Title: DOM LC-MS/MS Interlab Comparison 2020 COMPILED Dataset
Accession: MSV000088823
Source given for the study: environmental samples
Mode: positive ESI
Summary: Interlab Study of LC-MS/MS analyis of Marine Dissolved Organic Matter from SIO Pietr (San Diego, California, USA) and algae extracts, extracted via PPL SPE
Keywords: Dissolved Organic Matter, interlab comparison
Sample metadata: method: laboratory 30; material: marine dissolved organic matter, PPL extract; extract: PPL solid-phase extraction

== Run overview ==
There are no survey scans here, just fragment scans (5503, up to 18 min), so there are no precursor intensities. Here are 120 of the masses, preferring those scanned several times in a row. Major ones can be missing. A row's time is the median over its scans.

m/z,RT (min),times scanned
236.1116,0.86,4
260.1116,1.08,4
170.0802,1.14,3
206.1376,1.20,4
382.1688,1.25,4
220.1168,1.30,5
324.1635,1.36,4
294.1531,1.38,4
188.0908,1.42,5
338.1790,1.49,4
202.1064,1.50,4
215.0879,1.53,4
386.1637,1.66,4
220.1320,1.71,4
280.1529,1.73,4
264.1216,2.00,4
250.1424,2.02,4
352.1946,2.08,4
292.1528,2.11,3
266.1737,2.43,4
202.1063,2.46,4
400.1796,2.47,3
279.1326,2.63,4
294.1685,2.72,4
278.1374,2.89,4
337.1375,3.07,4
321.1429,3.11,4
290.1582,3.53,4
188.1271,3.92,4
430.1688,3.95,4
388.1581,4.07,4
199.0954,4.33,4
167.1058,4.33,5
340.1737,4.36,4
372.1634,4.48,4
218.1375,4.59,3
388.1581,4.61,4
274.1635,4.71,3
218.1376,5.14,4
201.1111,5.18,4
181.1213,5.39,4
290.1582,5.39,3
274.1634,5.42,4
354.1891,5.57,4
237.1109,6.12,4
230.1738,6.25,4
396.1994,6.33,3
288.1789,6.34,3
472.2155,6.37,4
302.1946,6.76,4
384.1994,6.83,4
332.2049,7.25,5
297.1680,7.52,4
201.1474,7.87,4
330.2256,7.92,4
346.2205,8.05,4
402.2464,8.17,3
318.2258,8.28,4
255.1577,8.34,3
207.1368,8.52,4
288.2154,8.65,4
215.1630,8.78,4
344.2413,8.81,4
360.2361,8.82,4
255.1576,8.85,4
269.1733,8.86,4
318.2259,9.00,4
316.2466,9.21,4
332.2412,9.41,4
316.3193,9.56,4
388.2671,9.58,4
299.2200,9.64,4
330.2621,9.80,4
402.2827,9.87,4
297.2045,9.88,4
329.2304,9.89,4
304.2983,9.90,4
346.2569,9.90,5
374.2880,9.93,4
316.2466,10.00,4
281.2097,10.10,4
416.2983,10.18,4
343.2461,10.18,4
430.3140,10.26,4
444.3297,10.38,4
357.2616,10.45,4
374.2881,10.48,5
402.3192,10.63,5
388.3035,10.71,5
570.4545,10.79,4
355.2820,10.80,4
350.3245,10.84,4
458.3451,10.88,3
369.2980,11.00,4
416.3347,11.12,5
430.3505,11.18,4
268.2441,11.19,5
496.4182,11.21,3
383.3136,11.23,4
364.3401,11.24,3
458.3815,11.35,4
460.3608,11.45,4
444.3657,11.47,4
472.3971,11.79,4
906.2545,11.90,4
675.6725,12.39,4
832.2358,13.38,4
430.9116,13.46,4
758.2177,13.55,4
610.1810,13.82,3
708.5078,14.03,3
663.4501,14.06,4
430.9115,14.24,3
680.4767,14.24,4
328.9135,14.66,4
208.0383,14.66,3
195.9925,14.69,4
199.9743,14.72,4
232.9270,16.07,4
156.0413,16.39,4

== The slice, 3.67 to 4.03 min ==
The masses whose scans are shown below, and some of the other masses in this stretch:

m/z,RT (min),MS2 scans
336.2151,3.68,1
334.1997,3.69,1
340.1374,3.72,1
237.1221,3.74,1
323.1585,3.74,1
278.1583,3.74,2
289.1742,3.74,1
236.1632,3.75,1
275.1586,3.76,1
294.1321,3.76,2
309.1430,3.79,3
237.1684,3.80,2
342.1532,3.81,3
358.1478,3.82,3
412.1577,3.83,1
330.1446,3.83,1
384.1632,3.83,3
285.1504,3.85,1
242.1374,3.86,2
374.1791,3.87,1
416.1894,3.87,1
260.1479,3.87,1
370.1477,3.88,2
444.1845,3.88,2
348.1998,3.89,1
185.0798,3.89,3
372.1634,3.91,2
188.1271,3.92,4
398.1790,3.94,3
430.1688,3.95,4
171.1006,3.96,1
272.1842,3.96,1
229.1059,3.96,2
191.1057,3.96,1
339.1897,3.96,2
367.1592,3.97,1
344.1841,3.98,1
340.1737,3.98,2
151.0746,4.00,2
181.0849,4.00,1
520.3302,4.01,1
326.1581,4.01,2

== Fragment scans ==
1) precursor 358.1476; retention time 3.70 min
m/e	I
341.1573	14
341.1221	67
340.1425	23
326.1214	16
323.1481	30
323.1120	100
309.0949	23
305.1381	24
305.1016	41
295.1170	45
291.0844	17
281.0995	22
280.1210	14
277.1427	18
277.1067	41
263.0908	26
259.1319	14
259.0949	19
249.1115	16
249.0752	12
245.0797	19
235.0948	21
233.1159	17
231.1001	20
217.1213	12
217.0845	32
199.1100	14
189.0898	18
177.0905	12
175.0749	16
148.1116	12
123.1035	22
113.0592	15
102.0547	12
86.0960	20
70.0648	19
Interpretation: Ion formula C16H24NO8+; adduct and structure open. Estimated probability 1.00.
Peaks: 113.0592 = C6H9O2+; 175.0749 = C11H11O2+ (loss of C5H13NO6); 177.0905 = C11H13O2+ (loss of C5H11NO6); 189.0898 = C12H13O2+ (loss of C4H11NO6); 199.1100 = C14H15O+; 217.0845 = C13H13O3+; 217.1213 = C14H17O2+ (loss of C2H7NO6); 231.1001 = C14H15O3+; 233.1159 = C14H17O3+ (loss of C2H7NO5); 235.0948 = C13H15O4+ (loss of C3H9NO4); 245.0797 = C14H13O4+; 249.0752 = C13H13O5+; 249.1115 = C14H17O4+ (loss of C2H7NO4); 259.0949 = C15H15O4+; 263.0908 = C14H15O5+; 281.0995 = C14H17O6+ (loss of C2H7NO2); 291.0844 = C15H15O6+; 309.0949 = C15H17O7+; 326.1214 = C15H20NO7+ (loss of CH4O); 341.1221 = C16H21O8+ (loss of NH3)

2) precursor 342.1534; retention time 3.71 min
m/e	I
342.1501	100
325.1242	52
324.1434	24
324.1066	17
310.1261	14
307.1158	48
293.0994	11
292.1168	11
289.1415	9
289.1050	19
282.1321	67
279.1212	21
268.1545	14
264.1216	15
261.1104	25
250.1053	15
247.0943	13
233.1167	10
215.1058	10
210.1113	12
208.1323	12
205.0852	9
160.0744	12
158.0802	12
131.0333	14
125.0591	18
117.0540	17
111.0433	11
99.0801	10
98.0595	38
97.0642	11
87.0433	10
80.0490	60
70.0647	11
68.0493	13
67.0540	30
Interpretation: Losses from the precursor: H2O to 324.1434, CH4O to 310.1261, H2O + NH3 to 307.1158, C2H4O2 to 282.1321. By mass alone: 160.0744 C10H10NO+, 158.0802 C7H12NO3+, 131.0333 C5H7O4+, 125.0591 C7H9O2+, 117.0540 C5H9O3+, 111.0433 C6H7O2+, 99.0801 C6H11O+, 98.0595 C5H8NO+, 97.0642 C6H9O+, 87.0433 C4H7O2+, 80.0490 C5H6N+, 70.0647 C4H8N+, 68.0493 C4H6N+, 67.0540 C5H7+. Often a marker: 70.0647 (proline immonium); isomers are possible.

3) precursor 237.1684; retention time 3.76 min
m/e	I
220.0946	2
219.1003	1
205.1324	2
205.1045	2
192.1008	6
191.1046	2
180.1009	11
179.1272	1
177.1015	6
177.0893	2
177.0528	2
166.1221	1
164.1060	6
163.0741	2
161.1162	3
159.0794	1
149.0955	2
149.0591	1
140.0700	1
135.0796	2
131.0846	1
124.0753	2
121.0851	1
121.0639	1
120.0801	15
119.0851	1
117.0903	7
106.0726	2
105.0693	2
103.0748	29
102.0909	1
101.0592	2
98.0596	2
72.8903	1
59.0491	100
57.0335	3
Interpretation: Candidate ion formulas, none certain: C11H25O5+, score 0.60. The first would be C11H24O5 as [M+H]+. Assuming C11H25O5+: fragments: 117.0903 C6H13O2+, 103.0748 C5H11O2+, 59.0491 C3H7O+.

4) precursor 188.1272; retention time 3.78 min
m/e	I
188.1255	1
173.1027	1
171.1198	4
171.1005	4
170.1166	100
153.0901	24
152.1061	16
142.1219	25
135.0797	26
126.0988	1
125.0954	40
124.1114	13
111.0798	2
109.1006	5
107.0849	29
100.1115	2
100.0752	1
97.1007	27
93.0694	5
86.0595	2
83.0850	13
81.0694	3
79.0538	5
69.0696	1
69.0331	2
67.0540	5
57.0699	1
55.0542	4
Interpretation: [M+H]+ of C9H17NO3; best candidate, uncertain: 9-amino-9-oxononanoic acid, NC(=O)CCCCCCCC(=O)O. Estimated probability 0.53. Likely class: Fatty Acyls.
Peaks: 55.0542 = C4H7+ (loss of C5H11NO3); 67.0540 = C5H7+ (loss of C4H11NO3); 79.0538 = C6H7+; 83.0850 = C6H11+ (loss of C3H7NO3); 93.0694 = C7H9+; 97.1007 = C7H13+ (loss of C2H5NO3); 107.0849 = C8H11+; 109.1006 = C8H13+ (loss of CH5NO3); 124.1114 = C8H14N+ (loss of CH2O2 + H2O); 125.0954 = C8H13O+ (loss of CH5NO2); 135.0797 = C9H11O+ (loss of 2 H2O + NH3); 142.1219 = C8H16NO+ (loss of CH2O2); 152.1061 = C9H14NO+ (loss of 2 H2O); 153.0901 = C9H13O2+ (loss of H2O + NH3); 170.1166 = C9H16NO2+ (loss of H2O); 171.1005 = C9H15O3+ (loss of NH3); 188.1255 = C9H18NO3+ precursor
Ranked candidates for C9H17NO3 [M+H]+: 9-amino-9-oxononanoic acid, NC(=O)CCCCCCCC(=O)O (53%); 8-amino-7-oxononanoic acid, CC(N)C(=O)CCCCCC(=O)O (7%); 8-amino-2-methyl-8-oxooctanoic acid, CC(CCCCCC(N)=O)C(=O)O (5%); other (35%)

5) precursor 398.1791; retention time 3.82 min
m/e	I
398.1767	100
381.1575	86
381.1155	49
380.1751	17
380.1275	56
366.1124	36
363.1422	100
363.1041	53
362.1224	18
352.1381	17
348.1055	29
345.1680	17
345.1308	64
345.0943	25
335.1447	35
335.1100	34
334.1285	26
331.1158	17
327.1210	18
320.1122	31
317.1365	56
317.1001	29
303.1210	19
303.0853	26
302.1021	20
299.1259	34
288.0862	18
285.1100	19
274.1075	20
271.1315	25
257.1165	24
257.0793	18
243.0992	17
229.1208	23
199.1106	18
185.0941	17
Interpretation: C19H28NO8+; most likely C19H24O8 as [M+NH4]+. No structure assigned.

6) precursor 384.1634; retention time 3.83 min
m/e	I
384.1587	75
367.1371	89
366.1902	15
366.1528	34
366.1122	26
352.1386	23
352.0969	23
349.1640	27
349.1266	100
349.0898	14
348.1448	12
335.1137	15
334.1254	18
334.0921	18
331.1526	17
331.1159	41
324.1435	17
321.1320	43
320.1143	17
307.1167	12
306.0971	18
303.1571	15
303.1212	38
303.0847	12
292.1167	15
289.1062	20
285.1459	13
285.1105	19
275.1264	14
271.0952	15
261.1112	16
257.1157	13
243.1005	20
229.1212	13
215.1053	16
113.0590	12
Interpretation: Losses from the precursor: NH3 to 367.1371, H2O to 366.1528, H2O + NH3 to 349.1266, C2H4O2 to 324.1435. Candidate ion formulas, none certain: C18H26NO8+, score 0.91. Assuming C18H26NO8+: fragment formulas: 367.1371 C18H23O8+, 366.1528 C18H24NO7+, 349.1266 C18H21O7+, 331.1159 C18H19O6+, 321.1320 C17H21O6+, 307.1167 C16H19O6+, 303.1212 C17H19O5+, 303.0847 C16H15O6+, 292.1167 C15H18NO5+, 289.1062 C16H17O5+, 285.1105 C17H17O4+, 275.1264 C16H19O4+, 271.0952 C16H15O4+, 261.1112 C15H17O4+, 257.1157 C16H17O3+, 243.1005 C15H15O3+, 229.1212 C15H17O2+, 215.1053 C14H15O2+, 113.0590 C6H9O2+.

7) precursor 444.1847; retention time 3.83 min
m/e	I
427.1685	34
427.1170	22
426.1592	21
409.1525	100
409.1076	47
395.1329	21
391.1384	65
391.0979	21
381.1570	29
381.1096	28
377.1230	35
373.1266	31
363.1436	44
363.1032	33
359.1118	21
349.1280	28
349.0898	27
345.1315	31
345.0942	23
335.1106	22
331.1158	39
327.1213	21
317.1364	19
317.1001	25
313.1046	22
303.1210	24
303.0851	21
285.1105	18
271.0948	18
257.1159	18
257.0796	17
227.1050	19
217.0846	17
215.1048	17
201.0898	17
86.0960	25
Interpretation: Ion formula C20H30NO10+; adduct and structure open.

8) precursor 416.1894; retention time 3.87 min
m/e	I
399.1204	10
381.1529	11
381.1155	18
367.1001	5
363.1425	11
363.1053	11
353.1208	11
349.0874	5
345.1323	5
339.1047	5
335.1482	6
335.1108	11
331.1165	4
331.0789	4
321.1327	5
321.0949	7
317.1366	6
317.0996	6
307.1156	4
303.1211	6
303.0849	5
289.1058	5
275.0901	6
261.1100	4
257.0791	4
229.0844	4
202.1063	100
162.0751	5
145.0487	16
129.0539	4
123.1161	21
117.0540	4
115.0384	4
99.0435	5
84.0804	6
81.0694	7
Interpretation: Ion formula probably C19H30NO9+. Estimated probability 0.82.
Peaks: 81.0694 = C6H9+; 99.0435 = C5H7O2+; 115.0384 = C5H7O3+; 123.1161 = C9H15+; 145.0487 = C6H9O4+; 162.0751 = C6H12NO4+; 202.1063 = C9H16NO4+; 289.1058 = C16H17O5+; 303.0849 = C16H15O6+; 303.1211 = C17H19O5+; 307.1156 = C16H19O6+; 317.0996 = C17H17O6+; 317.1366 = C18H21O5+; 321.0949 = C16H17O7+; 331.1165 = C18H19O6+; 335.1108 = C17H19O7+; 339.1047 = C16H19O8+; 345.1323 = C19H21O6+; 353.1208 = C17H21O8+; 363.1425 = C19H23O7+ (loss of 2 H2O + NH3); 381.1529 = C19H25O8+ (loss of H2O + NH3)

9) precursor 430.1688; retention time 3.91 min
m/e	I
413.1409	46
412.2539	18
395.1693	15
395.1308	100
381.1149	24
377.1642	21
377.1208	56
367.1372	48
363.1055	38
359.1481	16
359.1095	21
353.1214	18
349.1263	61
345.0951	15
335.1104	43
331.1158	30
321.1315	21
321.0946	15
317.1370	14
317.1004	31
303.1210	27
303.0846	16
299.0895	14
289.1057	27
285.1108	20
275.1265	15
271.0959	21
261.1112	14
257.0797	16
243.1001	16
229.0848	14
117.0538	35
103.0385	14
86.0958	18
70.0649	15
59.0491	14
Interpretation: Ion formula C19H28NO10+; adduct and structure open. Estimated probability 1.00.
Peaks: 59.0491 = C3H7O+; 103.0385 = C4H7O3+; 117.0538 = C5H9O3+; 229.0848 = C14H13O3+; 261.1112 = C15H17O4+ (loss of C4H11NO6); 271.0959 = C16H15O4+; 275.1265 = C16H19O4+ (loss of C3H9NO6); 285.1108 = C17H17O4+; 289.1057 = C16H17O5+; 299.0895 = C17H15O5+; 303.0846 = C16H15O6+; 303.1210 = C17H19O5+; 317.1004 = C17H17O6+; 317.1370 = C18H21O5+; 321.0946 = C16H17O7+; 321.1315 = C17H21O6+ (loss of C2H7NO4); 331.1158 = C18H19O6+; 335.1104 = C17H19O7+; 345.0951 = C18H17O7+; 349.1263 = C18H21O7+; 353.1214 = C17H21O8+ (loss of C2H7NO2); 359.1095 = C19H19O7+; 363.1055 = C18H19O8+; 367.1372 = C18H23O8+ (loss of CH5NO2); 377.1208 = C19H21O8+ (loss of 2 H2O + NH3); 381.1149 = C18H21O9+; 395.1308 = C19H23O9+ (loss of H2O + NH3); 413.1409 = C19H25O10+ (loss of NH3)

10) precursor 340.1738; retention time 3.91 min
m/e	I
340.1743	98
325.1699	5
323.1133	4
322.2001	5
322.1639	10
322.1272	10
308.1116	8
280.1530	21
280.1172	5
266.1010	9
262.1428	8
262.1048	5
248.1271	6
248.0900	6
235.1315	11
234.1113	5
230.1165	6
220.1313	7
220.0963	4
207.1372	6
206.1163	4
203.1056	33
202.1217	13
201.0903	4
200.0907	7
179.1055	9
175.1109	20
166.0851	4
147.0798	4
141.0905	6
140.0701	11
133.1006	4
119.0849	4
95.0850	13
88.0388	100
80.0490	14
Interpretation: C17H26NO6+; most likely C17H25NO6 as [M+H]+. No structure assigned. Estimated probability 0.87.
Peaks: 80.0490 = C5H6N+; 88.0388 = C3H6NO2+; 95.0850 = C7H11+; 140.0701 = C7H10NO2+; 141.0905 = C8H13O2+ (loss of C9H13NO4); 147.0798 = C10H11O+ (loss of C7H15NO5); 166.0851 = C9H12NO2+ (loss of C8H14O4); 175.1109 = C12H15O+ (loss of C5H11NO5); 179.1055 = C11H15O2+ (loss of C6H11NO4); 200.0907 = C9H14NO4+ (loss of C8H12O2); 202.1217 = C13H16NO+ (loss of C4H10O5); 203.1056 = C13H15O2+ (loss of C4H11NO4); 207.1372 = C13H19O2+ (loss of C4H7NO4); 220.1313 = C13H18NO2+ (loss of C4H8O4); 230.1165 = C14H16NO2+; 234.1113 = C13H16NO3+ (loss of C4H10O3); 235.1315 = C14H19O3+ (loss of C3H7NO3); 248.1271 = C14H18NO3+ (loss of C3H8O3); 262.1428 = C15H20NO3+ (loss of C2H6O3); 266.1010 = C13H16NO5+ (loss of C4H10O); 280.1172 = C14H18NO5+ (loss of C3H8O); 280.1530 = C15H22NO4+ (loss of C2H4O2); 322.1639 = C17H24NO5+ (loss of H2O); 340.1743 = C17H26NO6+ precursor

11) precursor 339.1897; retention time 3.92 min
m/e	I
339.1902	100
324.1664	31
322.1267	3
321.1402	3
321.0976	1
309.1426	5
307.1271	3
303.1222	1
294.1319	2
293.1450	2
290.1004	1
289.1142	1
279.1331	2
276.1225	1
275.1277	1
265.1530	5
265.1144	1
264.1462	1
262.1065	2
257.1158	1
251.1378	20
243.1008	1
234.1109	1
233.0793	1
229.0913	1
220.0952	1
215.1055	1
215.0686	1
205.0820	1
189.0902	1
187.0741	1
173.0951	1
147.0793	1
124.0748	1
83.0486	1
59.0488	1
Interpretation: Ion formula probably C17H27N2O5+. This ion alone may not settle the call. Estimated probability 0.70.
Peaks: 251.1378 = C13H19N2O3+ (loss of C4H8O2); 262.1065 = C14H16NO4+; 265.1530 = C14H21N2O3+ (loss of C3H6O2); 279.1331 = C14H19N2O4+ (loss of C3H8O); 294.1319 = C15H20NO5+ (loss of C2H7N); 309.1426 = C15H21N2O5+ (loss of C2H6); 324.1664 = C16H24N2O5+•; 339.1902 = C17H27N2O5+ precursor

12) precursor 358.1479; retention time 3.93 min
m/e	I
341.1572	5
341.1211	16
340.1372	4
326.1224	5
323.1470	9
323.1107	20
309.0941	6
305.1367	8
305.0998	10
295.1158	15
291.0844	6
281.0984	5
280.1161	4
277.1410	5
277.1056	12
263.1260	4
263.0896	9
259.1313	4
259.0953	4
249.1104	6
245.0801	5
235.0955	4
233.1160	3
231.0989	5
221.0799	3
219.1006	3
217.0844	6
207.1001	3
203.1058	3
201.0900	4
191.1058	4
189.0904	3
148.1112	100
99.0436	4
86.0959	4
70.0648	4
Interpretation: Ion formula C16H24NO8+; adduct and structure open. Estimated probability 1.00.
Peaks: 99.0436 = C5H7O2+; 217.0844 = C13H13O3+; 245.0801 = C14H13O4+; 249.1104 = C14H17O4+ (loss of C2H7NO4); 263.0896 = C14H15O5+; 263.1260 = C15H19O4+ (loss of CH5NO4); 277.1056 = C15H17O5+; 291.0844 = C15H15O6+; 295.1158 = C15H19O6+ (loss of CH5NO2); 305.0998 = C16H17O6+ (loss of 2 H2O + NH3); 323.1107 = C16H19O7+ (loss of H2O + NH3); 326.1224 = C15H20NO7+ (loss of CH4O); 341.1211 = C16H21O8+ (loss of NH3)

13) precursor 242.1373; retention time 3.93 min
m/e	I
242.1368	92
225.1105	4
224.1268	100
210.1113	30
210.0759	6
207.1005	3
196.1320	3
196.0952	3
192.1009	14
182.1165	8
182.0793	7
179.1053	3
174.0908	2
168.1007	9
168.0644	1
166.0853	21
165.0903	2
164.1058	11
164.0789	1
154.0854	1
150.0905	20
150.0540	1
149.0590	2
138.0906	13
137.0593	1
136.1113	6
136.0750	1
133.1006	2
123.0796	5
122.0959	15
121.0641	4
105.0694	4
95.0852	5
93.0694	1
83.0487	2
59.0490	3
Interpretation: C12H20NO4+; most likely C12H19NO4 as [M+H]+. No structure assigned. Estimated probability 0.91.
Peaks: 95.0852 = C7H11+ (loss of C5H9NO4); 105.0694 = C8H9+ (loss of C4H11NO4); 122.0959 = C8H12N+ (loss of C4H8O4); 123.0796 = C8H11O+ (loss of C4H9NO3); 136.1113 = C9H14N+ (loss of C3H6O4); 138.0906 = C8H12NO+ (loss of C4H8O3); 150.0905 = C9H12NO+ (loss of C3H8O3); 164.1058 = C10H14NO+ (loss of C2H6O3); 166.0853 = C9H12NO2+ (loss of C3H8O2); 168.1007 = C9H14NO2+ (loss of C3H6O2); 182.0793 = C9H12NO3+ (loss of C3H8O); 182.1165 = C10H16NO2+ (loss of C2H4O2); 192.1009 = C11H14NO2+; 210.1113 = C11H16NO3+ (loss of CH4O); 224.1268 = C12H18NO3+ (loss of H2O); 242.1368 = C12H20NO4+ precursor

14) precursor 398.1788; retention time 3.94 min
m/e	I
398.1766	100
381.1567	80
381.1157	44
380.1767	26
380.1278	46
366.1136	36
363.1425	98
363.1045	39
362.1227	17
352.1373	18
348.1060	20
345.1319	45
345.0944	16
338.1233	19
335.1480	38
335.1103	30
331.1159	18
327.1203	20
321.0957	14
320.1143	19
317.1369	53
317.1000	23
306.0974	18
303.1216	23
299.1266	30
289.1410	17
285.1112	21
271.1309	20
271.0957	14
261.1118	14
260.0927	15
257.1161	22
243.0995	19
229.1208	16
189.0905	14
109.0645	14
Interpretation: C19H28NO8+; most likely C19H24O8 as [M+NH4]+. No structure assigned. Estimated probability 0.97.
Peaks: 109.0645 = C7H9O+; 189.0905 = C12H13O2+; 229.1208 = C15H17O2+ (loss of C4H11NO6); 257.1161 = C16H17O3+; 271.0957 = C16H15O4+; 271.1309 = C17H19O3+; 285.1112 = C17H17O4+; 289.1410 = C17H21O4+ (loss of C2H7NO4); 299.1266 = C18H19O4+; 303.1216 = C17H19O5+; 317.1000 = C17H17O6+; 317.1369 = C18H21O5+; 321.0957 = C16H17O7+; 327.1203 = C19H19O5+; 331.1159 = C18H19O6+; 335.1103 = C17H19O7+; 335.1480 = C18H23O6+ (loss of CH5NO2); 345.1319 = C19H21O6+ (loss of 2 H2O + NH3); 352.1373 = C17H22NO7+ (loss of C2H6O); 363.1425 = C19H23O7+ (loss of H2O + NH3); 398.1766 = C19H28NO8+ precursor

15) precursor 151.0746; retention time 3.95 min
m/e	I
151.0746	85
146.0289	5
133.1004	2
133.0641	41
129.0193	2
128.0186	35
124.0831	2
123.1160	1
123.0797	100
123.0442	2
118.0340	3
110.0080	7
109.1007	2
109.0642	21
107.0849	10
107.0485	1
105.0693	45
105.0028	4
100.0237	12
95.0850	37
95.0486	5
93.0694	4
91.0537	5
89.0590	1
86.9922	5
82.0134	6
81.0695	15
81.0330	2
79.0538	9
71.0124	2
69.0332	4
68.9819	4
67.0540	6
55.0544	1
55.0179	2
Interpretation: Ion formula C9H11O2+; adduct and structure open. Estimated probability 1.00.
Peaks: 67.0540 = C5H7+ (loss of C4H4O2); 79.0538 = C6H7+ (loss of C3H4O2); 81.0695 = C6H9+ (loss of C3H2O2); 91.0537 = C7H7+ (loss of C2H4O2); 95.0486 = C6H7O+ (loss of C3H4O); 95.0850 = C7H11+ (loss of C2O2); 105.0693 = C8H9+ (loss of CH2O2); 107.0849 = C8H11+ (loss of CO2); 109.0642 = C7H9O+ (loss of C2H2O); 123.0797 = C8H11O+ (loss of CO); 133.0641 = C9H9O+ (loss of H2O); 151.0746 = C9H11O2+ precursor

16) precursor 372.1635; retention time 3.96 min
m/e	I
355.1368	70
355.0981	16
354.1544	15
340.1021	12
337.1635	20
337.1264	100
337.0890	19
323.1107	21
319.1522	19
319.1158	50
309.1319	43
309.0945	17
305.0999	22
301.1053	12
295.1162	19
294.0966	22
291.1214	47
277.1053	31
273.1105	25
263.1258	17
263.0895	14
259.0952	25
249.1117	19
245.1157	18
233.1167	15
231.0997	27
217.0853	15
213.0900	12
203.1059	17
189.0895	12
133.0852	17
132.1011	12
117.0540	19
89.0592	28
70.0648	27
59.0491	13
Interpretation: Ion formula C17H26NO8+; adduct and structure open. Estimated probability 1.00.
Peaks: 59.0491 = C3H7O+; 89.0592 = C4H9O2+; 117.0540 = C5H9O3+; 133.0852 = C6H13O3+; 189.0895 = C12H13O2+ (loss of C5H13NO6); 203.1059 = C13H15O2+ (loss of C4H11NO6); 213.0900 = C14H13O2+; 231.0997 = C14H15O3+; 233.1167 = C14H17O3+ (loss of C3H9NO5); 245.1157 = C15H17O3+; 249.1117 = C14H17O4+ (loss of C3H9NO4); 259.0952 = C15H15O4+; 263.0895 = C14H15O5+; 263.1258 = C15H19O4+ (loss of C2H7NO4); 273.1105 = C16H17O4+; 277.1053 = C15H17O5+; 291.1214 = C16H19O5+; 294.0966 = C14H16NO6+; 295.1162 = C15H19O6+ (loss of C2H7NO2); 301.1053 = C17H17O5+; 305.0999 = C16H17O6+; 309.0945 = C15H17O7+; 309.1319 = C16H21O6+ (loss of CH5NO2); 319.1158 = C17H19O6+ (loss of 2 H2O + NH3); 323.1107 = C16H19O7+; 337.1264 = C17H21O7+ (loss of H2O + NH3); 355.1368 = C17H23O8+ (loss of NH3)

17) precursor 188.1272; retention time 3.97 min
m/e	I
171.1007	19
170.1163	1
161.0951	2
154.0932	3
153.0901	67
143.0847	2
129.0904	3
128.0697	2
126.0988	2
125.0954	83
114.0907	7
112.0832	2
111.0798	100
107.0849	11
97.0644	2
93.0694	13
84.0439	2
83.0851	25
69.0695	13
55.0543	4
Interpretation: Ion formula C9H18NO3+; adduct and structure open. Estimated probability 1.00. Likely class: Lactones.
Peaks: 55.0543 = C4H7+ (loss of C5H11NO3); 69.0695 = C5H9+ (loss of C4H9NO3); 83.0851 = C6H11+ (loss of C3H7NO3); 93.0694 = C7H9+; 107.0849 = C8H11+; 111.0798 = C7H11O+ (loss of C2H7NO2); 125.0954 = C8H13O+ (loss of CH5NO2); 153.0901 = C9H13O2+ (loss of H2O + NH3); 171.1007 = C9H15O3+ (loss of NH3)

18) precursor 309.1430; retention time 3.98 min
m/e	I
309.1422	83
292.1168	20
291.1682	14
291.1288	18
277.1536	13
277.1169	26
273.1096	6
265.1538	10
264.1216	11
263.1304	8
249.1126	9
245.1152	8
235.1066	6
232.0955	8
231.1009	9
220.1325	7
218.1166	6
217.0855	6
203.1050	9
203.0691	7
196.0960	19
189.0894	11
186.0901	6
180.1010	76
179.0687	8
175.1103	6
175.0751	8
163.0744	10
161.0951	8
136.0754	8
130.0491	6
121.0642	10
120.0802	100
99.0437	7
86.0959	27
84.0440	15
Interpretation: Ion formula C15H21N2O5+; adduct and structure open. Estimated probability 1.00. Likely class: Carboxylic acids and derivatives.
Peaks: 84.0440 = C4H6NO+; 86.0959 = C5H12N+; 99.0437 = C5H7O2+; 120.0802 = C8H10N+ (loss of C7H11NO5); 121.0642 = C8H9O+ (loss of C7H12N2O4); 130.0491 = C5H8NO3+ (loss of C10H13NO2); 136.0754 = C8H10NO+ (loss of C7H11NO4); 161.0951 = C11H13O+ (loss of C4H8N2O4); 163.0744 = C10H11O2+ (loss of C5H10N2O3); 175.0751 = C11H11O2+ (loss of C4H10N2O3); 175.1103 = C12H15O+ (loss of C3H6N2O4); 179.0687 = C10H11O3+ (loss of C5H10N2O2); 180.1010 = C10H14NO2+ (loss of C5H7NO3); 186.0901 = C12H12NO+ (loss of C3H9NO4); 189.0894 = C12H13O2+ (loss of C3H8N2O3); 196.0960 = C10H14NO3+ (loss of C5H7NO2); 203.0691 = C12H11O3+ (loss of C3H10N2O2); 203.1050 = C13H15O2+ (loss of C2H6N2O3); 217.0855 = C13H13O3+ (loss of C2H8N2O2); 218.1166 = C13H16NO2+ (loss of C2H5NO3); 220.1325 = C13H18NO2+ (loss of C2H3NO3); 231.1009 = C14H15O3+ (loss of CH6N2O2); 232.0955 = C13H14NO3+ (loss of C2H7NO2); 235.1066 = C12H15N2O3+ (loss of C3H6O2); 264.1216 = C14H18NO4+ (loss of CH3NO); 265.1538 = C14H21N2O3+ (loss of CO2); 277.1169 = C14H17N2O4+ (loss of CH4O); 292.1168 = C15H18NO5+ (loss of NH3); 309.1422 = C15H21N2O5+ precursor

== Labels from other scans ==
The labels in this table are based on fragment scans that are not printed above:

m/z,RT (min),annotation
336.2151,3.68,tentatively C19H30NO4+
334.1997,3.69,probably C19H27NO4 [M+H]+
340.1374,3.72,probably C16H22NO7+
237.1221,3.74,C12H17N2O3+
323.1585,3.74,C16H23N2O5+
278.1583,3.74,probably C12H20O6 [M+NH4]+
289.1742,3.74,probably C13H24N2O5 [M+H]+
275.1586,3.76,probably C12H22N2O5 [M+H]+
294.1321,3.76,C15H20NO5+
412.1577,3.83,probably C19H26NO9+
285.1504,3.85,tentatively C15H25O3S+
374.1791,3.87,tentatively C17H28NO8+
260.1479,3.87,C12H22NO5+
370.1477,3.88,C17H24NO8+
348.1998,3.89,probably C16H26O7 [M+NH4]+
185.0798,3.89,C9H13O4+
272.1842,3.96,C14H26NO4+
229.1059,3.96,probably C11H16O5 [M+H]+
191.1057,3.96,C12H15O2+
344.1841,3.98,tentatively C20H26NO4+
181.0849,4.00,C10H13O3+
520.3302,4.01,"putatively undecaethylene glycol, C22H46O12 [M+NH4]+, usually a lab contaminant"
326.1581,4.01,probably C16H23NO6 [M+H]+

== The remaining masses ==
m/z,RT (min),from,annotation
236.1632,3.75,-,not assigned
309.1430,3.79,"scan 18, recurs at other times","C15H21N2O5+ (perhaps background, or a peak's tail)"
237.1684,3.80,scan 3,not assigned
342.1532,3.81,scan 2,not assigned
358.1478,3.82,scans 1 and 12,C16H24NO8+
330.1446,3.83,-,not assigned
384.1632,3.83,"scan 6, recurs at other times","not assigned (perhaps background, or a peak's tail)"
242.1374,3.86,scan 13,probably C12H19NO4 [M+H]+
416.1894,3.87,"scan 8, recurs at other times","tentatively C19H30NO9+ (perhaps background, or a peak's tail)"
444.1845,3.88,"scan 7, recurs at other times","probably C20H30NO10+ (perhaps background, or a peak's tail)"
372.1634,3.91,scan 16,C17H26NO8+
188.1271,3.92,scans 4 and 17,"tentatively 9-amino-9-oxononanoic acid, C9H17NO3 [M+H]+"
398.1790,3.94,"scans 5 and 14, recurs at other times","probably C19H24O8 [M+NH4]+ (perhaps background, or a peak's tail)"
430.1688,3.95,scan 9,C19H28NO10+
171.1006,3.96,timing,probably [M+H-NH3]+ of the molecule that gives 188.1271 (tentatively 9-amino-9-oxononanoic acid)
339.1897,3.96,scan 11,tentatively C17H27N2O5+
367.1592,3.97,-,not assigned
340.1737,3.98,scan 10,probably C17H25NO6 [M+H]+
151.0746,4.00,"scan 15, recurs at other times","C9H11O2+ (perhaps background, or a peak's tail)"

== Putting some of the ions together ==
- At 3.92 min, 2 masses probably come from one molecule, tentatively 9-amino-9-oxononanoic acid (C9H17NO3): 188.1271 [M+H]+ and 171.1006 [M+H-NH3]+.